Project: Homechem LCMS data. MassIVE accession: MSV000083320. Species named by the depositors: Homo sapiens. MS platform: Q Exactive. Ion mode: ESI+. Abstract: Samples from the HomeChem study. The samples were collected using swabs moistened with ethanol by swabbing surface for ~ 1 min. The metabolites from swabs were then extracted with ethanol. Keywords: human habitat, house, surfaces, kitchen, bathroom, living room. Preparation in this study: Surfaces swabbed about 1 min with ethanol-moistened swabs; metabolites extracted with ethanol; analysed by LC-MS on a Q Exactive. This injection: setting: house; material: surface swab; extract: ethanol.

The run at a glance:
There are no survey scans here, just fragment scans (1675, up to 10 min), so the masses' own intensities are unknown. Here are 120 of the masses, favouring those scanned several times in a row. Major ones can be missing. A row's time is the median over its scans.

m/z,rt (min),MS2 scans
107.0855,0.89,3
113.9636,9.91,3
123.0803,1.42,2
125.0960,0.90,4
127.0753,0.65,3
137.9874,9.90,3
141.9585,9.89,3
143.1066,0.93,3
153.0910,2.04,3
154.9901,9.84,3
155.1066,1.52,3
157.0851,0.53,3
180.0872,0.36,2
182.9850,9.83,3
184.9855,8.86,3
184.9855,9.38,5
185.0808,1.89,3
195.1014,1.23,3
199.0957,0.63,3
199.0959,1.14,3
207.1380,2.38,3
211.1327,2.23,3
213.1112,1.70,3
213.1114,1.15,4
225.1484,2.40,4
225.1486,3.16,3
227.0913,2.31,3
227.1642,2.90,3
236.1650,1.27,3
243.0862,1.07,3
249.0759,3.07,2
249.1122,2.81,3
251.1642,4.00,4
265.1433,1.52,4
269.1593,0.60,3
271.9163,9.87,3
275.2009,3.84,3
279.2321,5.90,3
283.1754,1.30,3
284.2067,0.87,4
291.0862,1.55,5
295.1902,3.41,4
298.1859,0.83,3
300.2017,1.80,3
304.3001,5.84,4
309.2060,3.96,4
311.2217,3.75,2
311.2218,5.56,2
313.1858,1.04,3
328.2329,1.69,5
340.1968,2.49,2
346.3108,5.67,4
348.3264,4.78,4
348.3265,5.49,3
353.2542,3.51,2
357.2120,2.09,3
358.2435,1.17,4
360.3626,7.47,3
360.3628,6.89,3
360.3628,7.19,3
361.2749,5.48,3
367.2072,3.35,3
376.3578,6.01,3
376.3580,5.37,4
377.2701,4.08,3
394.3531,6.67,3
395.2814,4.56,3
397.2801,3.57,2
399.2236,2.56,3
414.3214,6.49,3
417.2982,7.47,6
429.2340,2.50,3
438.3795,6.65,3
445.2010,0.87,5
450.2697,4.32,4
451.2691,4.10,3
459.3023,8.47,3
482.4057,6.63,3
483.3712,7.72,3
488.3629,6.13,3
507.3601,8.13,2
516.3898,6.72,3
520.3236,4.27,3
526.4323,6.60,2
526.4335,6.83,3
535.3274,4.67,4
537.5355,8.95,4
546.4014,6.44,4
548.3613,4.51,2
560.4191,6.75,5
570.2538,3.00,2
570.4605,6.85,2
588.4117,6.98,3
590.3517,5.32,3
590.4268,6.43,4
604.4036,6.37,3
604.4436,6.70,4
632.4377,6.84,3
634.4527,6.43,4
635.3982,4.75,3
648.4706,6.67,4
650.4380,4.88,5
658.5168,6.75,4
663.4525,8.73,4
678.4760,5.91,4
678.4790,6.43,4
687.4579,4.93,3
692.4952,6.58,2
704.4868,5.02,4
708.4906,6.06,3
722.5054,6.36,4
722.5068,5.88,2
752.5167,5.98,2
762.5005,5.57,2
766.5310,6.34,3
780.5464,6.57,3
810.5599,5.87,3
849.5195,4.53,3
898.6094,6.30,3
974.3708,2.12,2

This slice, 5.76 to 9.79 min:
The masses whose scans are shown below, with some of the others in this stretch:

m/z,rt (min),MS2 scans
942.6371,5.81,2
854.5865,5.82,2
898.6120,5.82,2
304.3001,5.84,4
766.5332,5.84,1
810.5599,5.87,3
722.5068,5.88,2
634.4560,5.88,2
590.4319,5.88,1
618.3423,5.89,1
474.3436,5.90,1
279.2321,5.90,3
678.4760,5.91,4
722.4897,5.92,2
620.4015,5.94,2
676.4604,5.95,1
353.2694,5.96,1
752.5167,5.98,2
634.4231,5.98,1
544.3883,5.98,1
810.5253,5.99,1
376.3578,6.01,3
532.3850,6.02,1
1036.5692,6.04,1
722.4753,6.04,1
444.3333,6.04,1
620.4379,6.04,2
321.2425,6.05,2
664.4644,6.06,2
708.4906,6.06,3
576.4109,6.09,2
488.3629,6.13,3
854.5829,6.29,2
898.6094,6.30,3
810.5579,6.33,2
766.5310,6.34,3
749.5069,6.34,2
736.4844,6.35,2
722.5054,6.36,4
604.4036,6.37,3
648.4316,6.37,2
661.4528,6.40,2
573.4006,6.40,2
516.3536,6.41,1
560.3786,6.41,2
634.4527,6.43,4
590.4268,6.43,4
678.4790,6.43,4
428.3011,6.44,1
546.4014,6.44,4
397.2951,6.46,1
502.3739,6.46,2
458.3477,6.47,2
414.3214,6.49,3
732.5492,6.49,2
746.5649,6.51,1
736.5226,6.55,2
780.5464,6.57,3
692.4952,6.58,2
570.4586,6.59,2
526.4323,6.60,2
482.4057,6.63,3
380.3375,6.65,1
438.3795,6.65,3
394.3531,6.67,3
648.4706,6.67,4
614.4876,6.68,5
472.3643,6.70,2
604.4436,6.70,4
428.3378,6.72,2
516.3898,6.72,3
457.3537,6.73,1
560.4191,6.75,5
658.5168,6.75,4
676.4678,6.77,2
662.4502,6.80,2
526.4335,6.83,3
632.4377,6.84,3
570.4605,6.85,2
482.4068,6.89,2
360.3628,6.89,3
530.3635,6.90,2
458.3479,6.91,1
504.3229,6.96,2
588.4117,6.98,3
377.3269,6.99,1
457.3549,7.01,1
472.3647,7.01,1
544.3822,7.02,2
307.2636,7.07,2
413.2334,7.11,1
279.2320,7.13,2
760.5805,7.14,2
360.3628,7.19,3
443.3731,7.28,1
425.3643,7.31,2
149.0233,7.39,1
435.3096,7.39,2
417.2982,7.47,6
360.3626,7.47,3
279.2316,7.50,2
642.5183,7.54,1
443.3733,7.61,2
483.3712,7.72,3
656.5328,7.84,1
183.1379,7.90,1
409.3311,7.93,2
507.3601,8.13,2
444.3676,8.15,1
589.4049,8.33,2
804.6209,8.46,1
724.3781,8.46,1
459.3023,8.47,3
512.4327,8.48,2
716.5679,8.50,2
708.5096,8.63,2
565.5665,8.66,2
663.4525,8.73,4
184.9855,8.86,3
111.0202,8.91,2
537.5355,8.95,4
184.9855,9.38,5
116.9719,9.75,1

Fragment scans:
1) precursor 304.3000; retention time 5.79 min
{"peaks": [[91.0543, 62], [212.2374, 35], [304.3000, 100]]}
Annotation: [M]+ of C21H38N: Benzododecinium, CCCCCCCCCCCC[N+](C)(C)Cc1ccccc1, or an isomer much like it. Confidence 0.97.
Annotated peaks: 304.3000 C21H38N+ (precursor) | 212.2374 C14H30N+ (C7H8 lost) | 91.0543 C7H7+

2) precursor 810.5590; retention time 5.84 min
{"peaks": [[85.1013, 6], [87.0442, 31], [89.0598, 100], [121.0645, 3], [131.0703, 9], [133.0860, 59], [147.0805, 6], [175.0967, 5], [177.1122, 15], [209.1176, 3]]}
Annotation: Tentatively CCCCCCCCCc1ccc(OCCOCCOCCOCCOCCOCCOCCOCCOCCOCCOCCOCCOCCO)cc1 or a related isomer (C41H76O14, [M+NH4]+). Confidence 0.52.
Annotated peaks: 177.1122 C8H17O4+ | 175.0967 C8H15O4+ | 147.0805 C10H11O+ | 133.0860 C6H13O3+ | 131.0703 C6H11O3+ | 89.0598 C4H9O2+ | 87.0442 C4H7O2+ | 85.1013 C6H13+
Possible structures for C41H76O14 [M+NH4]+ (probability): CCCCCCCCCc1ccc(OCCOCCOCCOCCOCCOCCOCCOCCOCCOCCOCCOCCOCCO)cc1 (0.23) | CCCCCCC(C)(C)c1ccc(OCCOCCOCCOCCOCCOCCOCCOCCOCCOCCOCCOCCOCCO)cc1 (0.05) | CCC(C)CCC(CC)c1ccc(OCCOCCOCCOCCOCCOCCOCCOCCOCCOCCOCCOCCOCCO)cc1 (0.05) | CCCCCC(C)(CC)c1ccc(OCCOCCOCCOCCOCCOCCOCCOCCOCCOCCOCCOCCOCCO)cc1 (0.03) | other (0.64)

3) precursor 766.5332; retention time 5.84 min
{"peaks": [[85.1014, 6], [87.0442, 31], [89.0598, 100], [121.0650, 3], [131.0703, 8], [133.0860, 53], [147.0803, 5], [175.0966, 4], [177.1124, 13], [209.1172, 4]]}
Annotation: [M+NH4]+ of C39H72O13; best candidate, uncertain: CCCCCCCCCc1ccc(OCCOCCOCCOCCOCCOCCOCCOCCOCCOCCOCCOCCO)cc1. Confidence 0.54.
Annotated peaks: 177.1124 C8H17O4+ | 147.0803 C10H11O+ | 133.0860 C6H13O3+ | 131.0703 C6H11O3+ | 89.0598 C4H9O2+ | 87.0442 C4H7O2+ | 85.1014 C6H13+
Possible structures for C39H72O13 [M+NH4]+ (probability): CCCCCCCCCc1ccc(OCCOCCOCCOCCOCCOCCOCCOCCOCCOCCOCCOCCO)cc1 (0.54) | other (0.46)

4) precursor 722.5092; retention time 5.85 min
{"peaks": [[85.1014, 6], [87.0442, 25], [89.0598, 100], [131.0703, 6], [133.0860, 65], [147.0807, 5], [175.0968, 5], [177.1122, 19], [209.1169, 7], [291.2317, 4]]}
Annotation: Tentatively CCCCCCCCCc1ccc(OCCOCCOCCOCCOCCOCCOCCOCCOCCOCCOCCO)cc1 or a related isomer (C37H68O12, [M+NH4]+). Confidence 0.52.
Annotated peaks: 209.1169 C12H17O3+ | 177.1122 C8H17O4+ | 175.0968 C8H15O4+ | 147.0807 C10H11O+ | 133.0860 C6H13O3+ | 131.0703 C6H11O3+ | 89.0598 C4H9O2+ | 87.0442 C4H7O2+ | 85.1014 C6H13+
Possible structures for C37H68O12 [M+NH4]+ (probability): CCCCCCCCCc1ccc(OCCOCCOCCOCCOCCOCCOCCOCCOCCOCCOCCO)cc1 (0.37) | CCCCCCC(C)(C)c1ccc(OCCOCCOCCOCCOCCOCCOCCOCCOCCOCCOCCO)cc1 (0.11) | CCC(C)CCC(CC)c1ccc(OCCOCCOCCOCCOCCOCCOCCOCCOCCOCCOCCO)cc1 (0.06) | other (0.46)

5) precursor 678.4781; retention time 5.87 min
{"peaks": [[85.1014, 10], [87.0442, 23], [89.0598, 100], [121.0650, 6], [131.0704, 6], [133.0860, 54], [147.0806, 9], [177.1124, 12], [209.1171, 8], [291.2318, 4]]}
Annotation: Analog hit: Nonoxynol-9 | CCCCCCCCCc1ccc(OCCOCCOCCOCCOCCOCCOCCOCCOCCO)cc1 | [M+NH4]+ | delta +44.0262 | +C2H4O. (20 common, 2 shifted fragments) Ion C35H68NO11+, neutral C35H64O11. The formula is firmer than the structure.
Annotated peaks: 291.2318 C19H31O2+ | 209.1171 C12H17O3+ | 177.1124 C8H17O4+ | 147.0806 C10H11O+ | 133.0860 C6H13O3+ | 131.0704 C6H11O3+ | 121.0650 C8H9O+ | 89.0598 C4H9O2+ | 87.0442 C4H7O2+ | 85.1014 C6H13+

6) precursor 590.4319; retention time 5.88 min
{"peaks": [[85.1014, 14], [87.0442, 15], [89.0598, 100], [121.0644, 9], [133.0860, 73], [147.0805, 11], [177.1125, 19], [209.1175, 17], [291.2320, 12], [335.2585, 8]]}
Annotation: Small ions: 133.0860 C6H13O3+, 89.0598 C4H9O2+, 87.0442 C4H7O2+, 85.1014 C6H13+. No confident formula. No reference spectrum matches.

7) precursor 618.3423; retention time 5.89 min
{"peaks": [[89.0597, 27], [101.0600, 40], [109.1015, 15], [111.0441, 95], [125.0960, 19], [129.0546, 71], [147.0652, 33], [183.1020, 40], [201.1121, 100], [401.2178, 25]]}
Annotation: Small ions: 129.0546 C6H9O3+, 125.0960 C8H13O+, 111.0441 C6H7O2+, 109.1015 C8H13+, 101.0600 C5H9O2+, 89.0597 C4H9O2+. Candidate ion formulas, none certain: C37H48NO7+, score 0.45; C30H53NO10P+, score 0.12. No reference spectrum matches.

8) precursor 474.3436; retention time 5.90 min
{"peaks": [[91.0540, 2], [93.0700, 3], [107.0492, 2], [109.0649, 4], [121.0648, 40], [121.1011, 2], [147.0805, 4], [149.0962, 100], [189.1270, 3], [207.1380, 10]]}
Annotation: Candidate ion formulas, none certain: C25H48NO7+, score 0.60. Assuming C25H48NO7+: fragments: 207.1380 C13H19O2+, 149.0962 C10H13O+, 121.0648 C8H9O+, 109.0649 C7H9O+. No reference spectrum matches.

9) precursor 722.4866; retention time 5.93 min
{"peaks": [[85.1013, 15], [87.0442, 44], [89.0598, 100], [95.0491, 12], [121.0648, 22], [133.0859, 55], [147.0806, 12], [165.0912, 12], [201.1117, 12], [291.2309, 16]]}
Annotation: Small ions: 133.0859 C6H13O3+, 121.0648 C8H9O+, 95.0491 C6H7O+, 89.0598 C4H9O2+, 87.0442 C4H7O2+, 85.1013 C6H13+. Candidate ion formulas, none certain: C40H68NO10+, score 0.15. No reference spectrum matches.

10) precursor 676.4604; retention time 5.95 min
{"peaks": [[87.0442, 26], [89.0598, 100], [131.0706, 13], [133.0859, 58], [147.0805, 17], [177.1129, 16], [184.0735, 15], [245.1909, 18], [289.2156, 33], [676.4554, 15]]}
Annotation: Best ion formula, uncertain: C35H66NO11+. This spectrum alone may not be enough to confirm it. Confidence 0.60.
Annotated peaks: 676.4554 C35H66NO11+ (precursor) | 289.2156 C19H29O2+ | 245.1909 C17H25O+ | 177.1129 C8H17O4+ | 147.0805 C10H11O+ | 133.0859 C6H13O3+ | 131.0706 C6H11O3+ | 89.0598 C4H9O2+ | 87.0442 C4H7O2+

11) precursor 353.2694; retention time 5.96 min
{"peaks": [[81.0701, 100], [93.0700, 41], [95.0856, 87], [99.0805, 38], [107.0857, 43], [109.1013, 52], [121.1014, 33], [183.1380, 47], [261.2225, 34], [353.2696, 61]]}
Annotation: A weak lead: MG 18:2;O, C21H38O5, [M+H-H2O]+. Confidence 0.55.
Annotated peaks: 353.2696 C21H37O4+ (precursor) | 261.2225 C18H29O+ (C3H8O3 lost) | 183.1380 C11H19O2+ | 121.1014 C9H13+ | 109.1013 C8H13+ | 107.0857 C8H11+ | 99.0805 C6H11O+ | 95.0856 C7H11+ | 93.0700 C7H9+ | 81.0701 C6H9+

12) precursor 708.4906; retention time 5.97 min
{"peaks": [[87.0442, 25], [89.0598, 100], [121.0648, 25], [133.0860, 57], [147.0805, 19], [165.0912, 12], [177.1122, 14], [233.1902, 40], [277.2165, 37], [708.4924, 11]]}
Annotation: [M+NH4]+ of C36H66O12; best candidate, uncertain: Octoxynol-11, CC(C)(C)CC(C)(C)c1ccc(OCCOCCOCCOCCOCCOCCOCCOCCOCCOCCOCCO)cc1. Confidence 0.58.
Annotated peaks: 708.4924 C36H70NO12+ (precursor) | 277.2165 C18H29O2+ | 233.1902 C16H25O+ | 177.1122 C8H17O4+ | 165.0912 C10H13O2+ | 147.0805 C10H11O+ | 133.0860 C6H13O3+ | 121.0648 C8H9O+ | 89.0598 C4H9O2+ | 87.0442 C4H7O2+
Possible structures for C36H66O12 [M+NH4]+ (probability): Octoxynol-11, CC(C)(C)CC(C)(C)c1ccc(OCCOCCOCCOCCOCCOCCOCCOCCOCCOCCOCCO)cc1 (0.58) | CCCCCCCCc1ccc(OCCOCCOCCOCCOCCOCCOCCOCCOCCOCCOCCO)cc1 (0.08) | other (0.34)

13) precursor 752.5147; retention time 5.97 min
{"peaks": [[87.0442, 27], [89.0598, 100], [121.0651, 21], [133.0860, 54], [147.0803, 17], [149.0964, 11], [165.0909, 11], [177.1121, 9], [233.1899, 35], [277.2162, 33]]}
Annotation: [M+NH4]+ of C38H70O13; best candidate, uncertain: CC(C)(C)CC(C)(C)c1ccc(OCCOCCOCCOCCOCCOCCOCCOCCOCCOCCOCCOCCO)cc1. Confidence 0.58. Likely class: Benzene and substituted derivatives.
Annotated peaks: 277.2162 C18H29O2+ | 233.1899 C16H25O+ | 177.1121 C8H17O4+ | 165.0909 C10H13O2+ | 149.0964 C10H13O+ | 147.0803 C10H11O+ | 133.0860 C6H13O3+ | 121.0651 C8H9O+ | 89.0598 C4H9O2+ | 87.0442 C4H7O2+
Possible structures for C38H70O13 [M+NH4]+ (probability): CC(C)(C)CC(C)(C)c1ccc(OCCOCCOCCOCCOCCOCCOCCOCCOCCOCCOCCOCCO)cc1 (0.58) | CCCCCCCCc1ccc(OCCOCCOCCOCCOCCOCCOCCOCCOCCOCCOCCOCCO)cc1 (0.08) | other (0.34)

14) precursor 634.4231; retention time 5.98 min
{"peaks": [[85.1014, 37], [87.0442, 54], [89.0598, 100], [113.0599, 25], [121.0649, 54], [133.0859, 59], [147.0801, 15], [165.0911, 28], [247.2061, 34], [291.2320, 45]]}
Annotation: Small ions: 133.0859 C6H13O3+, 121.0649 C8H9O+, 113.0599 C6H9O2+, 89.0598 C4H9O2+, 87.0442 C4H7O2+, 85.1014 C6H13+. No confident formula. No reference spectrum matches.

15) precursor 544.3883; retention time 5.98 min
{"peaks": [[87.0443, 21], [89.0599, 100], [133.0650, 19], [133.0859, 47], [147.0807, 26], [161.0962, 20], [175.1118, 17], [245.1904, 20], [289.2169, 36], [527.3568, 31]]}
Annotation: Small ions: 133.0859 C6H13O3+, 89.0599 C4H9O2+, 87.0443 C4H7O2+. No confident formula. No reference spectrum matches.

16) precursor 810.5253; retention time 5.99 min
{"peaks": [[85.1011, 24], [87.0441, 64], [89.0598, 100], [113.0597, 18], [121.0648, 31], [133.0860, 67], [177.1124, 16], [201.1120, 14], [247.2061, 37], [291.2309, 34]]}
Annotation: C40H76NO15+; most likely C40H72O15 as [M+NH4]+. No structure assigned. This scan alone may not settle the call. Confidence 0.80.
Annotated peaks: 291.2309 C19H31O2+ | 247.2061 C17H27O+ | 201.1120 C10H17O4+ | 177.1124 C8H17O4+ | 133.0860 C6H13O3+ | 121.0648 C8H9O+ | 113.0597 C6H9O2+ | 89.0598 C4H9O2+ | 87.0441 C4H7O2+ | 85.1011 C6H13+
Possible structures for C40H72O15 [M+NH4]+ (probability): CCCCCCCCc1ccc(OCCOCCOCCOCCOCCOCCOCCOCCOCCOCCOCCOCCOCC(=O)O)cc1 (0.13) | CC(C)(C)CC(C)(C)c1ccc(OCCOCCOCCOCCOCCOCCOCCOCCOCCOCCOCCOCCOCC(=O)O)cc1 (in silico) (0.12) | other (0.75)

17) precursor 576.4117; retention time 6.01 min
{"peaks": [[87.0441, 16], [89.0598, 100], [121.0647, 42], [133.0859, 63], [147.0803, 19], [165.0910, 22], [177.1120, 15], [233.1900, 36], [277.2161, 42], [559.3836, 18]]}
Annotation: [M+NH4]+ of C30H54O9; best candidate, uncertain: Anapoe-X-114, CC(C)(C)CC(C)(C)c1ccc(OCCOCCOCCOCCOCCOCCOCCOCCO)cc1. Confidence 0.53.
Annotated peaks: 559.3836 C30H55O9+ (NH3 lost) | 277.2161 C18H29O2+ | 233.1900 C16H25O+ | 177.1120 C8H17O4+ | 165.0910 C10H13O2+ | 147.0803 C10H11O+ | 133.0859 C6H13O3+ | 121.0647 C8H9O+ | 89.0598 C4H9O2+ | 87.0441 C4H7O2+
Possible structures for C30H54O9 [M+NH4]+ (probability): Anapoe-X-114, CC(C)(C)CC(C)(C)c1ccc(OCCOCCOCCOCCOCCOCCOCCOCCO)cc1 (0.53) | CCCCCCCCc1ccc(OCCOCCOCCOCCOCCOCCOCCOCCO)cc1 (0.11) | other (0.36)

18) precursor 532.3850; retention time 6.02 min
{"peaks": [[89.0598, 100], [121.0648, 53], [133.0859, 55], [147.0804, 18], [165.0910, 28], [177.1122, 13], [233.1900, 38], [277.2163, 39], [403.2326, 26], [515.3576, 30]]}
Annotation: Likely CC(C)(C)CC(C)(C)c1ccc(OCCOCCOCCOCCOCCOCCOCCO)cc1 (C28H50O8, [M+NH4]+). Confidence 0.74. Likely class: Benzene and substituted derivatives.
Annotated peaks: 515.3576 C28H51O8+ (NH3 lost) | 403.2326 C20H35O8+ | 277.2163 C18H29O2+ | 233.1900 C16H25O+ | 165.0910 C10H13O2+ | 147.0804 C10H11O+ | 121.0648 C8H9O+
Possible structures for C28H50O8 [M+NH4]+ (probability): CC(C)(C)CC(C)(C)c1ccc(OCCOCCOCCOCCOCCOCCOCCO)cc1 (0.74) | other (0.26)

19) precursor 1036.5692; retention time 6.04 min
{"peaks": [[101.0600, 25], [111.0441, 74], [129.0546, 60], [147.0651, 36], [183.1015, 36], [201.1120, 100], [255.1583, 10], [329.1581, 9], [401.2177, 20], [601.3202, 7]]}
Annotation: C50H86NO21+; most likely C50H82O21 as [M+NH4]+. No structure assigned. Confidence 0.80.
Annotated peaks: 601.3202 C30H49O12+ | 401.2177 C20H33O8+ | 255.1583 C14H23O4+ | 201.1120 C10H17O4+ | 183.1015 C10H15O3+ | 147.0651 C6H11O4+ | 129.0546 C6H9O3+ | 111.0441 C6H7O2+ | 101.0600 C5H9O2+

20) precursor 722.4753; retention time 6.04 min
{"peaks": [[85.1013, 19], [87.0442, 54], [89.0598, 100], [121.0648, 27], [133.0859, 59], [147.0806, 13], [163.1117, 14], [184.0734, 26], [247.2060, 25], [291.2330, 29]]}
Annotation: Candidate ion formulas, none certain: C40H69NO8P+, score 0.72. The first would be C40H68NO8P as [M+H]+. Assuming C40H69NO8P+: assigned ions: 291.2330 C19H31O2+, 247.2060 C17H27O+, 184.0734 C5H15NO4P+, 163.1117 C11H15O+, 147.0806 C10H11O+, 121.0648 C8H9O+, 87.0442 C4H7O2+, 85.1013 C6H13+. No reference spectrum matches.

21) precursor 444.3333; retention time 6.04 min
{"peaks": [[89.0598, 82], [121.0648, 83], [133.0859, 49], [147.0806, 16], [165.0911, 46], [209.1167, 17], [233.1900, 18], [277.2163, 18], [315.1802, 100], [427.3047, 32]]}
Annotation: Likely CC(C)(C)CC(C)(C)c1ccc(OCCOCCOCCOCCOCCO)cc1 (C24H42O6, [M+NH4]+). Confidence 0.76. Likely class: Benzene and substituted derivatives.
Annotated peaks: 427.3047 C24H43O6+ (NH3 lost) | 315.1802 C16H27O6+ | 233.1900 C16H25O+ | 209.1167 C12H17O3+ | 165.0911 C10H13O2+ | 147.0806 C10H11O+ | 121.0648 C8H9O+
Possible structures for C24H42O6 [M+NH4]+ (probability): CC(C)(C)CC(C)(C)c1ccc(OCCOCCOCCOCCOCCO)cc1 (0.76) | other (0.24)

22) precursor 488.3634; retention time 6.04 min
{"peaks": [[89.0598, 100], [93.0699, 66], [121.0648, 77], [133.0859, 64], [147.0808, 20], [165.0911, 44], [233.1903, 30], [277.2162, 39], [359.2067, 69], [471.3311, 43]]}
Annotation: Small ions: 133.0859 C6H13O3+, 121.0648 C8H9O+, 93.0699 C7H9+, 89.0598 C4H9O2+. No confident formula. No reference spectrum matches.

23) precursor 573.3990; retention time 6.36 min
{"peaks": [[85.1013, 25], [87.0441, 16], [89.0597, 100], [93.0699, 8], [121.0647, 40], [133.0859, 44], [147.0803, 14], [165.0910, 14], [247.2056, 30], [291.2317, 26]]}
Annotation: The ion is C31H57O9+. Confidence 0.97. Likely class: Phenol ethers.
Annotated peaks: 291.2317 C19H31O2+ | 247.2056 C17H27O+ | 165.0910 C10H13O2+ | 147.0803 C10H11O+ | 121.0647 C8H9O+ | 93.0699 C7H9+ | 87.0441 C4H7O2+ | 85.1013 C6H13+

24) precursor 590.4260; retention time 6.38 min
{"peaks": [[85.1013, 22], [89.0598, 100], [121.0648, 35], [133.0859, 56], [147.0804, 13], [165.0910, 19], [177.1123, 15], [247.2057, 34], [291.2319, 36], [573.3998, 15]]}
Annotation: Tentatively CCCCCCCCCc1ccc(OCCOCCOCCOCCOCCOCCOCCOCCO)cc1 or a related isomer (C31H56O9, [M+NH4]+). Confidence 0.52. Likely class: Phenol ethers.
Annotated peaks: 573.3998 C31H57O9+ (NH3 lost) | 291.2319 C19H31O2+ | 247.2057 C17H27O+ | 165.0910 C10H13O2+ | 147.0804 C10H11O+ | 121.0648 C8H9O+ | 85.1013 C6H13+
Possible structures for C31H56O9 [M+NH4]+ (probability): CCCCCCCCCc1ccc(OCCOCCOCCOCCOCCOCCOCCOCCO)cc1 (0.30) | CCCCCCC(C)(C)c1ccc(OCCOCCOCCOCCOCCOCCOCCOCCO)cc1 (0.20) | other (0.50)

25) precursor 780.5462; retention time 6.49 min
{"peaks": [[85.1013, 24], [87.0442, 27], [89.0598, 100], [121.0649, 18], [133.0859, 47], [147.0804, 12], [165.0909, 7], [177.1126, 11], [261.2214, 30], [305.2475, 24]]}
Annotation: C40H78NO13+; most likely C40H74O13 as [M+NH4]+. No structure assigned. Confidence 0.91.
Annotated peaks: 305.2475 C20H33O2+ | 261.2214 C18H29O+ | 177.1126 C8H17O4+ | 165.0909 C10H13O2+ | 147.0804 C10H11O+ | 133.0859 C6H13O3+ | 121.0649 C8H9O+ | 89.0598 C4H9O2+ | 87.0442 C4H7O2+ | 85.1013 C6H13+
Possible structures for C40H74O13 [M+NH4]+ (probability): CCCCCCCCCCc1ccc(OCCOCCOCCOCCOCCOCCOCCOCCOCCOCCOCCOCCO)cc1 (in silico) (0.13) | other (0.87)

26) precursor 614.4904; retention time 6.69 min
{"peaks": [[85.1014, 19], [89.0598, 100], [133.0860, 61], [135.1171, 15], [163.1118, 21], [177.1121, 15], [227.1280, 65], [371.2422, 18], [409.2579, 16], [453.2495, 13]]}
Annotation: Small ions: 163.1118 C11H15O+, 135.1171 C10H15+, 133.0860 C6H13O3+, 89.0598 C4H9O2+, 85.1014 C6H13+. No confident formula. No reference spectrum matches.

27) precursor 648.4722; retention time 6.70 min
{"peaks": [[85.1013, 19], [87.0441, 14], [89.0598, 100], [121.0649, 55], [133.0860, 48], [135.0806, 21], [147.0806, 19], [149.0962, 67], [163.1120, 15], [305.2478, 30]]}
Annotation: Small ions: 163.1120 C11H15O+, 149.0962 C10H13O+, 135.0806 C9H11O+, 133.0860 C6H13O3+, 121.0649 C8H9O+, 89.0598 C4H9O2+, 87.0441 C4H7O2+, 85.1013 C6H13+. No confident formula. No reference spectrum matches.

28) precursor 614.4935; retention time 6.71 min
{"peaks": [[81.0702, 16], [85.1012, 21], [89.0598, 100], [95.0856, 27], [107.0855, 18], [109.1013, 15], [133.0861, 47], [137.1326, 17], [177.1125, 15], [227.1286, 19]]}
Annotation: Small ions: 137.1326 C10H17+, 133.0861 C6H13O3+, 109.1013 C8H13+, 107.0855 C8H11+, 95.0856 C7H11+, 89.0598 C4H9O2+, 85.1012 C6H13+, 81.0702 C6H9+. No confident formula. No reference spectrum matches.

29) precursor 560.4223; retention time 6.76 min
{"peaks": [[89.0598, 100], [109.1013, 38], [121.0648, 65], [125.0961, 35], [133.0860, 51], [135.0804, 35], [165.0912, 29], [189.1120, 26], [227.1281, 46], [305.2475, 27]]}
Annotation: Small ions: 135.0804 C9H11O+, 133.0860 C6H13O3+, 125.0961 C8H13O+, 121.0648 C8H9O+, 109.1013 C8H13+, 89.0598 C4H9O2+. No confident formula. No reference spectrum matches.

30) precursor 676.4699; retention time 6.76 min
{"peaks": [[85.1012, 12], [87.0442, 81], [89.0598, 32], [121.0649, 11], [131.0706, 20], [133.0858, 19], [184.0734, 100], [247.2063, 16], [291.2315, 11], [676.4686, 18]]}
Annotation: Small ions: 133.0858 C6H13O3+, 131.0706 C6H11O3+, 121.0649 C8H9O+, 89.0598 C4H9O2+, 87.0442 C4H7O2+, 85.1012 C6H13+. No confident formula. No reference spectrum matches.

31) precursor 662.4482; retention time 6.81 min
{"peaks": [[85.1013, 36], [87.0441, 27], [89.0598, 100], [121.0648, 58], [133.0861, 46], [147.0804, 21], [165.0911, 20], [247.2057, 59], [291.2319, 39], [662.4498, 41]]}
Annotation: [M+NH4]+ of C34H60O11; best candidate, uncertain: CCCCCCCCCc1ccc(OCCOCCOCCOCCOCCOCCOCCOCCOCCC(=O)O)cc1. Confidence 0.53.
Annotated peaks: 662.4498 C34H64NO11+ (precursor) | 291.2319 C19H31O2+ | 247.2057 C17H27O+ | 165.0911 C10H13O2+ | 147.0804 C10H11O+ | 133.0861 C6H13O3+ | 121.0648 C8H9O+ | 89.0598 C4H9O2+ | 87.0441 C4H7O2+ | 85.1013 C6H13+
Possible structures for C34H60O11 [M+NH4]+ (probability): CCCCCCCCCc1ccc(OCCOCCOCCOCCOCCOCCOCCOCCOCCC(=O)O)cc1 (0.53) | CCCCCCCCCc1ccc(OCCOCCOCCOCCOCCOCCOCCOCCOCC(=O)OC)cc1 (0.05) | CCCCCCCCc1ccc(OCCOCCOCCOCCOCCOCCOCCOCCOCCOCC=O)cc1 (0.03) | other (0.39)

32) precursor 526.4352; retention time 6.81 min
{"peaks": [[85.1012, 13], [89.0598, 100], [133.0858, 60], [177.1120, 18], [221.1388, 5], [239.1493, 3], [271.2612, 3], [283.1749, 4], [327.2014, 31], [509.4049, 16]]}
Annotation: Small ions: 133.0858 C6H13O3+, 89.0598 C4H9O2+, 85.1012 C6H13+. No confident formula. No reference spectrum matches.

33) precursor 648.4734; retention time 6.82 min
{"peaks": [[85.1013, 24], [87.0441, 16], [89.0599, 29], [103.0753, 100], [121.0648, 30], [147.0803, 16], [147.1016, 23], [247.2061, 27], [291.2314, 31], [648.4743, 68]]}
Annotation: Small ions: 147.1016 C7H15O3+, 121.0648 C8H9O+, 103.0753 C5H11O2+, 89.0599 C4H9O2+, 87.0441 C4H7O2+, 85.1013 C6H13+. No confident formula. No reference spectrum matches.

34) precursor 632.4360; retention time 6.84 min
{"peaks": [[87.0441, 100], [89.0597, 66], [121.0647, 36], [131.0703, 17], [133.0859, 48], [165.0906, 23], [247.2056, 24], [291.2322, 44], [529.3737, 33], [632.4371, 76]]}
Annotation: [M+NH4]+ of C33H58O10; best candidate, uncertain: CCCCCCCCCc1ccc(OCCOCCOCCOCCOCCOCCOCCOCCOC(C)=O)cc1. Confidence 0.62. Likely class: Phenol ethers.
Annotated peaks: 632.4371 C33H62NO10+ (precursor) | 529.3737 C29H53O8+ | 291.2322 C19H31O2+ | 247.2056 C17H27O+ | 165.0906 C10H13O2+ | 133.0859 C6H13O3+ | 131.0703 C6H11O3+ | 121.0647 C8H9O+ | 89.0597 C4H9O2+ | 87.0441 C4H7O2+
Possible structures for C33H58O10 [M+NH4]+ (probability): CCCCCCCCCc1ccc(OCCOCCOCCOCCOCCOCCOCCOCCOC(C)=O)cc1 (0.62) | CCCCCCCCCc1ccc(OCCOCCOCCOCCOCCOCCOCCOCCOCC=O)cc1 (0.05) | other (0.33)

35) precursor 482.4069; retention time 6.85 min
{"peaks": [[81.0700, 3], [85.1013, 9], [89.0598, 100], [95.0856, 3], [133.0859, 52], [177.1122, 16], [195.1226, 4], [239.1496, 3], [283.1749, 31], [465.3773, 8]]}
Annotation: C25H56NO7+; most likely C25H52O7 as [M+NH4]+. No structure assigned. Confidence 0.87. Likely class: Organooxygen compounds.
Annotated peaks: 465.3773 C25H53O7+ (NH3 lost) | 283.1749 C12H27O7+ | 195.1226 C8H19O5+ | 85.1013 C6H13+
Possible structures for C25H52O7 [M+NH4]+ (probability): CCCCCCCCCCCCCOCCOCCOCCOCCOCCOCCO (0.27) | CCCCCCCCCCCC(C)OCCOCCOCCOCCOCCOCCO (in silico) (0.08) | other (0.65)

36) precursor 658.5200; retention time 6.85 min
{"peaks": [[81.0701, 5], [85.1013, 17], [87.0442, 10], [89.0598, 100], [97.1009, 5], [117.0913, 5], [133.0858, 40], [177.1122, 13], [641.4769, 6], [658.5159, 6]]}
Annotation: Small ions: 133.0858 C6H13O3+, 117.0913 C6H13O2+, 97.1009 C7H13+, 89.0598 C4H9O2+, 87.0442 C4H7O2+, 85.1013 C6H13+, 81.0701 C6H9+. No confident formula. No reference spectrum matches.

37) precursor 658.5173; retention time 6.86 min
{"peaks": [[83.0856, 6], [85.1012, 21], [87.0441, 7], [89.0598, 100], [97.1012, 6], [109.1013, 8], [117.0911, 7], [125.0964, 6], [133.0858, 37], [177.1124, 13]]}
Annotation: Small ions: 133.0858 C6H13O3+, 125.0964 C8H13O+, 117.0911 C6H13O2+, 109.1013 C8H13+, 97.1012 C7H13+, 89.0598 C4H9O2+, 87.0441 C4H7O2+, 85.1012 C6H13+, 83.0856 C6H11+. No confident formula. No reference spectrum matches.

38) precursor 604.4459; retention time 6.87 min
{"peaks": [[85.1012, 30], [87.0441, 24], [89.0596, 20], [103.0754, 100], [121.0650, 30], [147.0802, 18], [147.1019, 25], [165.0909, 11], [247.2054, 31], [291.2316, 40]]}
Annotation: Small ions: 147.1019 C7H15O3+, 121.0650 C8H9O+, 103.0754 C5H11O2+, 89.0596 C4H9O2+, 87.0441 C4H7O2+, 85.1012 C6H13+. No confident formula. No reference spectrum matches.

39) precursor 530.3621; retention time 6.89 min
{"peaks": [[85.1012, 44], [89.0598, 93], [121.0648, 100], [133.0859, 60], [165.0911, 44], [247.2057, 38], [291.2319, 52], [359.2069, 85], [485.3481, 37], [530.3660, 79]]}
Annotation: Small ions: 133.0859 C6H13O3+, 121.0648 C8H9O+, 89.0598 C4H9O2+, 85.1012 C6H13+. No confident formula. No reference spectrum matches.

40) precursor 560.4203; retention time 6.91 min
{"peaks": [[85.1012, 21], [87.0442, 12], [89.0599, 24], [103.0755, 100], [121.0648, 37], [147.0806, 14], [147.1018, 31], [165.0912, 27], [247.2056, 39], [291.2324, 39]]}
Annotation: Small ions: 147.1018 C7H15O3+, 121.0648 C8H9O+, 103.0755 C5H11O2+, 89.0599 C4H9O2+, 87.0442 C4H7O2+, 85.1012 C6H13+. No confident formula. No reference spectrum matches.

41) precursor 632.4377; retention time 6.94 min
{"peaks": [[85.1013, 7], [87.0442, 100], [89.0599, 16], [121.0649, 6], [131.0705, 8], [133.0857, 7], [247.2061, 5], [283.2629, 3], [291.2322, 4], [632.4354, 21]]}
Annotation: [M+NH4]+ of C33H58O10; best candidate, uncertain: CCCCCCCCCc1ccc(OCCOCCOCCOCCOCCOCCOCCOCCOC(C)=O)cc1. Confidence 0.62. Likely class: Phenol ethers.
Annotated peaks: 632.4354 C33H62NO10+ (precursor) | 291.2322 C19H31O2+ | 247.2061 C17H27O+ | 133.0857 C6H13O3+ | 131.0705 C6H11O3+ | 121.0649 C8H9O+ | 89.0599 C4H9O2+ | 87.0442 C4H7O2+ | 85.1013 C6H13+
Possible structures for C33H58O10 [M+NH4]+ (probability): CCCCCCCCCc1ccc(OCCOCCOCCOCCOCCOCCOCCOCCOC(C)=O)cc1 (0.62) | CCCCCCCCCc1ccc(OCCOCCOCCOCCOCCOCCOCCOCCOCC=O)cc1 (0.05) | other (0.33)

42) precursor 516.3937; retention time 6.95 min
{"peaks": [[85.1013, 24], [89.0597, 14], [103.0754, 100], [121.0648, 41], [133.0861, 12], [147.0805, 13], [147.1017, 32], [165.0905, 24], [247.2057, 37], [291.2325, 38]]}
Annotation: Small ions: 147.1017 C7H15O3+, 133.0861 C6H13O3+, 121.0648 C8H9O+, 103.0754 C5H11O2+, 89.0597 C4H9O2+, 85.1013 C6H13+. No confident formula. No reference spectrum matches.

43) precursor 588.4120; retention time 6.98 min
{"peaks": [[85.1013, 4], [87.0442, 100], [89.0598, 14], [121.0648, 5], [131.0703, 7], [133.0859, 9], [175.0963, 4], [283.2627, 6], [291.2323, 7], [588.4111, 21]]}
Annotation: [M+NH4]+ of C31H54O9; best candidate, uncertain: CCCCCCCCCc1ccc(OCCOCCOCCOCCOCCOCCOCCOC(C)=O)cc1. Confidence 0.62. Likely class: Phenol ethers.
Annotated peaks: 588.4111 C31H58NO9+ (precursor) | 291.2323 C19H31O2+ | 283.2627 C18H35O2+ | 175.0963 C8H15O4+ | 131.0703 C6H11O3+ | 121.0648 C8H9O+ | 87.0442 C4H7O2+ | 85.1013 C6H13+
Possible structures for C31H54O9 [M+NH4]+ (probability): CCCCCCCCCc1ccc(OCCOCCOCCOCCOCCOCCOCCOC(C)=O)cc1 (0.62) | CCCCCCCCCc1ccc(OCCOCCOCCOCCOCCOCCOCCOCC=O)cc1 (0.04) | CCCCCCCCCc1ccc(OCCOCCOCCOCCOCCOCCOCCCC(=O)O)cc1 (0.04) | other (0.30)

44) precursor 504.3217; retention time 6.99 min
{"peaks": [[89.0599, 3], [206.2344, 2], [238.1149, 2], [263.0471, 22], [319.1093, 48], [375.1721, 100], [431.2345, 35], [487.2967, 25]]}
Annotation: [M+NH4]+ of C29H43O4P; best candidate, uncertain: CC(C)(C)c1cc2c(c(C(C)(C)C)c1)OP(=O)(O)Oc1c(cc(C(C)(C)C)cc1C(C)(C)C)C2. Confidence 0.63.
Annotated peaks: 487.2967 C29H44O4P+ (NH3 lost) | 431.2345 C25H36O4P+ (C4H11N lost) | 375.1721 C21H28O4P+ | 319.1093 C17H20O4P+ | 263.0471 C13H12O4P+
Possible structures for C29H43O4P [M+NH4]+ (probability): CC(C)(C)c1cc2c(c(C(C)(C)C)c1)OP(=O)(O)Oc1c(cc(C(C)(C)C)cc1C(C)(C)C)C2 (0.63) | other (0.37)

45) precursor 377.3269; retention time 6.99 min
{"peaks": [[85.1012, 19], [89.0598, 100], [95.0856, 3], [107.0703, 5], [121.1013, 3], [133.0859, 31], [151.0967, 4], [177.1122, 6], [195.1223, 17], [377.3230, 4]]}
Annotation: Tentatively 2-[2-[2-(2-tridecoxyethoxy)ethoxy]ethoxy]ethanol, CCCCCCCCCCCCCOCCOCCOCCOCCO or a related isomer (C21H44O5, [M+H]+). Confidence 0.62. Likely class: Organooxygen compounds.
Annotated peaks: 377.3230 C21H45O5+ (precursor) | 195.1223 C8H19O5+ | 107.0703 C4H11O3+ | 85.1012 C6H13+

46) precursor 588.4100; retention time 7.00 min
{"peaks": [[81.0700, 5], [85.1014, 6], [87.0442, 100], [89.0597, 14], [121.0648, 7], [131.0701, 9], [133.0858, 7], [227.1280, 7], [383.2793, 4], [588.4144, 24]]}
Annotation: [M+NH4]+ of C31H54O9; best candidate, uncertain: CCCCCCCCCc1ccc(OCCOCCOCCOCCOCCOCCOCCOC(C)=O)cc1. Confidence 0.59.
Annotated peaks: 588.4144 C31H58NO9+ (precursor) | 383.2793 C22H39O5+ | 227.1280 C12H19O4+ | 131.0701 C6H11O3+ | 121.0648 C8H9O+ | 87.0442 C4H7O2+ | 85.1014 C6H13+ | 81.0700 C6H9+
Possible structures for C31H54O9 [M+NH4]+ (probability): CCCCCCCCCc1ccc(OCCOCCOCCOCCOCCOCCOCCOC(C)=O)cc1 (0.59) | CCCCCCCCCc1ccc(OCCOCCOCCOCCOCCOCCOCCOCC=O)cc1 (0.04) | CCCCCCCCCc1ccc(OCCOCCOCCOCCOCCOCCOCCCC(=O)O)cc1 (0.04) | other (0.33)

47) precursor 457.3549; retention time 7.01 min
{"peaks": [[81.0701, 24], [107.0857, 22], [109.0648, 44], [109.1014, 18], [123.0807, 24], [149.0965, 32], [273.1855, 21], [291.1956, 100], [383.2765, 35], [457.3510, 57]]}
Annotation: Small ions: 149.0965 C10H13O+, 123.0807 C8H11O+, 109.1014 C8H13+, 109.0648 C7H9O+, 107.0857 C8H11+, 81.0701 C6H9+. No confident formula. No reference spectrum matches.

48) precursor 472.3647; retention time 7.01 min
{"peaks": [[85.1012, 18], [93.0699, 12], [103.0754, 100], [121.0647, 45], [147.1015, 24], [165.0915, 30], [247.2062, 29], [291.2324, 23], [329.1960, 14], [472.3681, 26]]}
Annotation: Small ions: 165.0915 C10H13O2+, 147.1015 C7H15O3+, 121.0647 C8H9O+, 103.0754 C5H11O2+, 93.0699 C7H9+, 85.1012 C6H13+. Candidate ion formulas, none certain: C26H50NO6+, score 0.39. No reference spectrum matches.

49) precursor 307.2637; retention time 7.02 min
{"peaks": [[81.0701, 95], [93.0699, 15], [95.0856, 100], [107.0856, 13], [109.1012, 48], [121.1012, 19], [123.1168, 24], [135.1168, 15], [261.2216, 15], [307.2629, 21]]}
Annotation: C20H35O2+; most likely C20H34O2 as [M+H]+. No structure assigned. Confidence 0.97. Likely class: Fatty Acyls.
Annotated peaks: 307.2629 C20H35O2+ (precursor) | 261.2216 C18H29O+ (C2H6O lost) | 135.1168 C10H15+ | 123.1168 C9H15+ | 121.1012 C9H13+ | 109.1012 C8H13+ | 107.0856 C8H11+ | 95.0856 C7H11+ | 93.0699 C7H9+ | 81.0701 C6H9+

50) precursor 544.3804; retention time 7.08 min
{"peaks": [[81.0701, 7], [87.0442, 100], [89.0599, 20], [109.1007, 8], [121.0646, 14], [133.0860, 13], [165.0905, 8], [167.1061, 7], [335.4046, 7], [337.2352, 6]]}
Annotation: Small ions: 133.0860 C6H13O3+, 121.0646 C8H9O+, 109.1007 C8H13+, 89.0599 C4H9O2+, 87.0442 C4H7O2+, 81.0701 C6H9+. No confident formula. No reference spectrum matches.

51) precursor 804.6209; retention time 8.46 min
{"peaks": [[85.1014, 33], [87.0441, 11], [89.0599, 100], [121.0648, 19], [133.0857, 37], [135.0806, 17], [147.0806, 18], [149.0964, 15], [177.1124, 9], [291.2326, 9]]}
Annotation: Tentatively CCCCCCCCCCCCCCCCCCc1ccc(OCCOCCOCCOCCOCCOCCOCCOCCOCCOCCO)cc1 or a related isomer (C44H82O11, [M+NH4]+). Confidence 0.51.
Annotated peaks: 291.2326 C19H31O2+ | 149.0964 C10H13O+ | 147.0806 C10H11O+ | 135.0806 C9H11O+ | 121.0648 C8H9O+ | 87.0441 C4H7O2+ | 85.1014 C6H13+
Possible structures for C44H82O11 [M+NH4]+ (probability): CCCCCCCCCCCCCCCCCCc1ccc(OCCOCCOCCOCCOCCOCCOCCOCCOCCOCCO)cc1 (0.32) | other (0.68)

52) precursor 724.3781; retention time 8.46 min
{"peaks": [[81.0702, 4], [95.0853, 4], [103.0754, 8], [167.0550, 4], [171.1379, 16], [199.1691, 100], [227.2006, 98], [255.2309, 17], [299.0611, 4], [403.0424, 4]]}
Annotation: Small ions: 171.1379 C10H19O2+, 103.0754 C5H11O2+. Candidate ion formulas, none certain: C33H58NO16+, score 0.16; C37H55N3NaO10+, score 0.16. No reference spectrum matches.

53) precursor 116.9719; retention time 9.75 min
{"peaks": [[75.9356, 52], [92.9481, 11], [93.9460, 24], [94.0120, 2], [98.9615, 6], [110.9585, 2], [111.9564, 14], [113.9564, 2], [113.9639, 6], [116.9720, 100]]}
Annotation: Reads as inorganic or metal-containing ion. Confidence 0.80.

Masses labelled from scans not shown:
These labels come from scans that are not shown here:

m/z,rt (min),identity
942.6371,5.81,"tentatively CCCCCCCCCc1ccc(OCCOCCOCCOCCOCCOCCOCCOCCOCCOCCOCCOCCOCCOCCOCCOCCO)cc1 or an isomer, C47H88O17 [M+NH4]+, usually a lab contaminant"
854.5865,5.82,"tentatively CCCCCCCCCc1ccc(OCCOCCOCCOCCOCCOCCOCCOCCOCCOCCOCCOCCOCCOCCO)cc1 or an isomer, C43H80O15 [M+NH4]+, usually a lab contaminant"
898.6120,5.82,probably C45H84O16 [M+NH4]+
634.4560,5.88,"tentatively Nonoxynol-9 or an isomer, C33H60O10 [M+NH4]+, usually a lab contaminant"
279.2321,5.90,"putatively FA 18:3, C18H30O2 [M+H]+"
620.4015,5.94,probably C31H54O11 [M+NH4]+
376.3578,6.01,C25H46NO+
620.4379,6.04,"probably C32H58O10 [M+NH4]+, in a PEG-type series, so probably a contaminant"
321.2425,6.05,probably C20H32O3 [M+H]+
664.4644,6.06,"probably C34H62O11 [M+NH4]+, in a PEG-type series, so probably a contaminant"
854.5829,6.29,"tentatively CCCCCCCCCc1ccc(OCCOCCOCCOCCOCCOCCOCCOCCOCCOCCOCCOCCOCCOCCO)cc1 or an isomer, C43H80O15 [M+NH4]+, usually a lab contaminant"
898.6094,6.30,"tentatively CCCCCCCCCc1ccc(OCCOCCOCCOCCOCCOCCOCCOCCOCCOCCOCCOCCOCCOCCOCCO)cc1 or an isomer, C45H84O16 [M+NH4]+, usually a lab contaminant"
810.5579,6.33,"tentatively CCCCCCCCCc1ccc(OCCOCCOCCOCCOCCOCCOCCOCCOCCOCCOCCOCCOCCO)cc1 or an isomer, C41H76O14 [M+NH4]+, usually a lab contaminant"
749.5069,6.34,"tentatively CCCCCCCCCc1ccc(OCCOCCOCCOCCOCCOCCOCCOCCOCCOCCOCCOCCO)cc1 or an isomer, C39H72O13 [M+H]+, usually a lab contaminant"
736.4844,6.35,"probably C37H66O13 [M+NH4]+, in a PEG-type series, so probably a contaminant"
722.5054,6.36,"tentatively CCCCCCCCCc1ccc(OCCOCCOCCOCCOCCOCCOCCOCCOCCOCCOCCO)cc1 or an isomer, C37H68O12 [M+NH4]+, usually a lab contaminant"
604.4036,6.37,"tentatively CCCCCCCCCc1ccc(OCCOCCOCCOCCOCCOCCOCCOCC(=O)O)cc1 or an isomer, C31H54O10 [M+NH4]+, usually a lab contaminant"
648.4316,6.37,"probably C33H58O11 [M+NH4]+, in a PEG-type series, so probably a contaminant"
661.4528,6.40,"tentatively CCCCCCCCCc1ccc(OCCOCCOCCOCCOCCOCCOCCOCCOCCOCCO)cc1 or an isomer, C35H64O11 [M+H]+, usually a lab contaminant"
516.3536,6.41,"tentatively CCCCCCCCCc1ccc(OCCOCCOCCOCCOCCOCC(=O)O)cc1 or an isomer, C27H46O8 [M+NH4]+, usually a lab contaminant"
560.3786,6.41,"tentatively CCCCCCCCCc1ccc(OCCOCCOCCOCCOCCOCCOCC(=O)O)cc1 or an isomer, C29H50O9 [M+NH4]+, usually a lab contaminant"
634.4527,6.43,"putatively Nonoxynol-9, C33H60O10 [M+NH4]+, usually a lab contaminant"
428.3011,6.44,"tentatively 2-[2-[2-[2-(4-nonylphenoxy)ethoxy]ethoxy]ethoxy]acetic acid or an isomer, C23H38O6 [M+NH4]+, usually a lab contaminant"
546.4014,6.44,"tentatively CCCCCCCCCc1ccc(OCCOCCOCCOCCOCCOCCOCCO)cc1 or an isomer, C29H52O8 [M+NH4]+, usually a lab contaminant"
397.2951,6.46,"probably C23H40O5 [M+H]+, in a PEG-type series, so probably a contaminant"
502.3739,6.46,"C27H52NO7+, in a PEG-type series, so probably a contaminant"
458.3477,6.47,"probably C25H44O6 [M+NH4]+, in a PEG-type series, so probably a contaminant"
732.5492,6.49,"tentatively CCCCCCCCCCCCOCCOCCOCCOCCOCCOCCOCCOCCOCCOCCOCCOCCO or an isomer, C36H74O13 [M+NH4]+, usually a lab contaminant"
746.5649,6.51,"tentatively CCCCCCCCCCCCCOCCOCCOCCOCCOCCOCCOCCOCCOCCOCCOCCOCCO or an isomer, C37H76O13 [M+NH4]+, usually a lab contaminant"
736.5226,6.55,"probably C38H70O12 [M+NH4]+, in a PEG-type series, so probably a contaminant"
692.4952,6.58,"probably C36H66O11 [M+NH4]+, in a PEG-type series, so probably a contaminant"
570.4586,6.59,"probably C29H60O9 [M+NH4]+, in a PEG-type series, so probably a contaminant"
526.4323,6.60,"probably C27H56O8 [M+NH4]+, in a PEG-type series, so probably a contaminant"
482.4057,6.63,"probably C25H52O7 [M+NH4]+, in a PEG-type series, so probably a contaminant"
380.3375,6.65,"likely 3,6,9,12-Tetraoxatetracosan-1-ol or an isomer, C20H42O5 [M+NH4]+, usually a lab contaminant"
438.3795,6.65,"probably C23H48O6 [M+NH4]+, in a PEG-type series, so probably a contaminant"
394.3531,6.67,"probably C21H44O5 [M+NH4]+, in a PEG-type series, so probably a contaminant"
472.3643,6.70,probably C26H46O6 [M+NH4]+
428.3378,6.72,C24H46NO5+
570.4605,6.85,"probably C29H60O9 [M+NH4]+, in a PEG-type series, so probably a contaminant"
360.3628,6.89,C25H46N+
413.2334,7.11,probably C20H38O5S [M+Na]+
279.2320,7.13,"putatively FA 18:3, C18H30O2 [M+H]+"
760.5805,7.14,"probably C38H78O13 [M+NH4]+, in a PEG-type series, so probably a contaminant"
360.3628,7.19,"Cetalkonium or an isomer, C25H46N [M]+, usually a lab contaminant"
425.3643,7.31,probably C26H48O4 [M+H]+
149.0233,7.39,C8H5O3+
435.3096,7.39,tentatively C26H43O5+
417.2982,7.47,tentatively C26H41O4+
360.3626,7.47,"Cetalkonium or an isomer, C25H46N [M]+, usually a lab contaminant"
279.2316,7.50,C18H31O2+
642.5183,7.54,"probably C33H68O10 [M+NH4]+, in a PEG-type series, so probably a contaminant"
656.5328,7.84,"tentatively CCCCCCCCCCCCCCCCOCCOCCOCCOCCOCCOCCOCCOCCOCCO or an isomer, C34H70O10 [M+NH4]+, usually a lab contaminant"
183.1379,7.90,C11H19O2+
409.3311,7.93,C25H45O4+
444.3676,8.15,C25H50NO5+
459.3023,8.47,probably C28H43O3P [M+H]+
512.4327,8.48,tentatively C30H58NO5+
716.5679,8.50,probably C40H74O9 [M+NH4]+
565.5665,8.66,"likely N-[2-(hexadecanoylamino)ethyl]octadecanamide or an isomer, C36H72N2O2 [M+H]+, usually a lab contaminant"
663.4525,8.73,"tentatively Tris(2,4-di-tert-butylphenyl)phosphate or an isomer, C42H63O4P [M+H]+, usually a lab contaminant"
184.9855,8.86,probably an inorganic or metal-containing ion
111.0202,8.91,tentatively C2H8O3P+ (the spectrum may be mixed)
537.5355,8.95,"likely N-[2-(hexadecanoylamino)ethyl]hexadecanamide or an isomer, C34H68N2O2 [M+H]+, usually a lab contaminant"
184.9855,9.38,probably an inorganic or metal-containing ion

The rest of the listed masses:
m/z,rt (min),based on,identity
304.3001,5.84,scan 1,"Benzododecinium or an isomer, C21H38N [M]+, usually a lab contaminant"
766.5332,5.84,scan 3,"tentatively CCCCCCCCCc1ccc(OCCOCCOCCOCCOCCOCCOCCOCCOCCOCCOCCOCCO)cc1, C39H72O13 [M+NH4]+, usually a lab contaminant"
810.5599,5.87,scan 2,"tentatively CCCCCCCCCc1ccc(OCCOCCOCCOCCOCCOCCOCCOCCOCCOCCOCCOCCOCCO)cc1 or an isomer, C41H76O14 [M+NH4]+, usually a lab contaminant"
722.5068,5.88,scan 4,"tentatively CCCCCCCCCc1ccc(OCCOCCOCCOCCOCCOCCOCCOCCOCCOCCOCCO)cc1 or an isomer, C37H68O12 [M+NH4]+, usually a lab contaminant"
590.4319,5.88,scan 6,unknown
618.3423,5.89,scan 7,unknown
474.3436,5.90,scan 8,unknown
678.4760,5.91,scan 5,probably C35H64O11 [M+NH4]+
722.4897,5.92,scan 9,unknown
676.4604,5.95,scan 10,tentatively C35H66NO11+
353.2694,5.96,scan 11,"tentatively MG 18:2;O, C21H38O5 [M+H-H2O]+"
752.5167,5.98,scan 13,"tentatively CC(C)(C)CC(C)(C)c1ccc(OCCOCCOCCOCCOCCOCCOCCOCCOCCOCCOCCOCCO)cc1, C38H70O13 [M+NH4]+, usually a lab contaminant"
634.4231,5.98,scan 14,unknown
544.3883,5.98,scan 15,unknown
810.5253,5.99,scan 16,probably C40H72O15 [M+NH4]+
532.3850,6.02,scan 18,"likely CC(C)(C)CC(C)(C)c1ccc(OCCOCCOCCOCCOCCOCCOCCO)cc1, C28H50O8 [M+NH4]+, usually a lab contaminant"
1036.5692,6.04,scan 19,probably C50H82O21 [M+NH4]+
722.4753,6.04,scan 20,unknown
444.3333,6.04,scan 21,"likely CC(C)(C)CC(C)(C)c1ccc(OCCOCCOCCOCCOCCO)cc1, C24H42O6 [M+NH4]+, usually a lab contaminant"
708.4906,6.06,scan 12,"tentatively Octoxynol-11, C36H66O12 [M+NH4]+, usually a lab contaminant"
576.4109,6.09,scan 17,"tentatively Anapoe-X-114, C30H54O9 [M+NH4]+, usually a lab contaminant"
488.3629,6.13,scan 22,unknown
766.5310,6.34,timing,"probably [M+NH4]+ of the molecule that gives 749.5069 (C39H72O13), usually a lab contaminant"
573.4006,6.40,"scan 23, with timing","probably [M+H]+ of the molecule that gives 590.4268 (tentatively CCCCCCCCCc1ccc(OCCOCCOCCOCCOCCOCCOCCOCCO)cc1 or an isomer), usually a lab contaminant"
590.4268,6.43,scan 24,"tentatively CCCCCCCCCc1ccc(OCCOCCOCCOCCOCCOCCOCCOCCO)cc1 or an isomer, C31H56O9 [M+NH4]+, usually a lab contaminant"
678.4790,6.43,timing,"probably [M+NH4]+ of the molecule that gives 661.4528 (C35H64O11), usually a lab contaminant"
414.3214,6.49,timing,"probably [M+NH4]+ of the molecule that gives 397.2951 (C23H40O5), in a PEG-type series, so probably a contaminant"
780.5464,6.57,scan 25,"probably C40H74O13 [M+NH4]+, in a PEG-type series, so probably a contaminant"
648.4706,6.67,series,"probably an ethoxylated polymer, one of a series 44.026 Da apart in neutral mass"
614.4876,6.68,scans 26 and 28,unknown
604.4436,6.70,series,"probably an ethoxylated polymer, one of a series 44.026 Da apart in neutral mass"
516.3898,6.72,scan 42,unknown
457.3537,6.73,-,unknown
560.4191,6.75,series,"probably an ethoxylated polymer, one of a series 44.026 Da apart in neutral mass"
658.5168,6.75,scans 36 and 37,unknown
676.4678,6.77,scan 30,unknown
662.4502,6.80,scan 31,"tentatively CCCCCCCCCc1ccc(OCCOCCOCCOCCOCCOCCOCCOCCOCCC(=O)O)cc1, C34H60O11 [M+NH4]+, usually a lab contaminant"
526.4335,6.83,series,"probably an ethoxylated polymer, one of a series 44.026 Da apart in neutral mass"
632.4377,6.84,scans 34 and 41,"tentatively CCCCCCCCCc1ccc(OCCOCCOCCOCCOCCOCCOCCOCCOC(C)=O)cc1, C33H58O10 [M+NH4]+, usually a lab contaminant"
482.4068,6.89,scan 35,"probably C25H52O7 [M+NH4]+, in a PEG-type series, so probably a contaminant"
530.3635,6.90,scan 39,unknown
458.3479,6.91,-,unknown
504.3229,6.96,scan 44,"tentatively CC(C)(C)c1cc2c(c(C(C)(C)C)c1)OP(=O)(O)Oc1c(cc(C(C)(C)C)cc1C(C)(C)C)C2, C29H43O4P [M+NH4]+, usually a lab contaminant"
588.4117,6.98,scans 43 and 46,"tentatively CCCCCCCCCc1ccc(OCCOCCOCCOCCOCCOCCOCCOC(C)=O)cc1, C31H54O9 [M+NH4]+, usually a lab contaminant"
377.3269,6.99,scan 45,"tentatively 2-[2-[2-(2-tridecoxyethoxy)ethoxy]ethoxy]ethanol or an isomer, C21H44O5 [M+H]+, usually a lab contaminant"
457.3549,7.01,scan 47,unknown
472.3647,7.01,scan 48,unknown
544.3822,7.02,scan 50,unknown
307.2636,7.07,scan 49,probably C20H34O2 [M+H]+
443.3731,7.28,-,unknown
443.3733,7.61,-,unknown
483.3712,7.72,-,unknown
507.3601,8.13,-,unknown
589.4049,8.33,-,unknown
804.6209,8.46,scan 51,"tentatively CCCCCCCCCCCCCCCCCCc1ccc(OCCOCCOCCOCCOCCOCCOCCOCCOCCOCCO)cc1 or an isomer, C44H82O11 [M+NH4]+, usually a lab contaminant"
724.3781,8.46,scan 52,unknown
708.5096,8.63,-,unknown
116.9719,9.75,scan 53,probably an inorganic or metal-containing ion

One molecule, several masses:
- At 6.34 min, 2 masses probably come from one molecule, tentatively CCCCCCCCCc1ccc(OCCOCCOCCOCCOCCOCCOCCOCCOCCOCCOCCOCCO)cc1 or an isomer (C39H72O13), usually a lab contaminant: 749.5069 [M+H]+ and 766.5310 [M+NH4]+.
- At 6.40 min, 2 masses probably come from one molecule, tentatively CCCCCCCCCc1ccc(OCCOCCOCCOCCOCCOCCOCCOCCOCCOCCO)cc1 or an isomer (C35H64O11), usually a lab contaminant: 661.4528 [M+H]+ and 678.4790 [M+NH4]+.
- At 6.43 min, 2 masses probably come from one molecule, tentatively CCCCCCCCCc1ccc(OCCOCCOCCOCCOCCOCCOCCOCCO)cc1 or an isomer (C31H56O9), usually a lab contaminant: 590.4268 [M+NH4]+ and 573.4006 [M+H]+.
- At 6.46 min, 2 masses probably come from one molecule, C23H40O5, in a PEG-type series, so probably a contaminant: 397.2951 [M+H]+ and 414.3214 [M+NH4]+.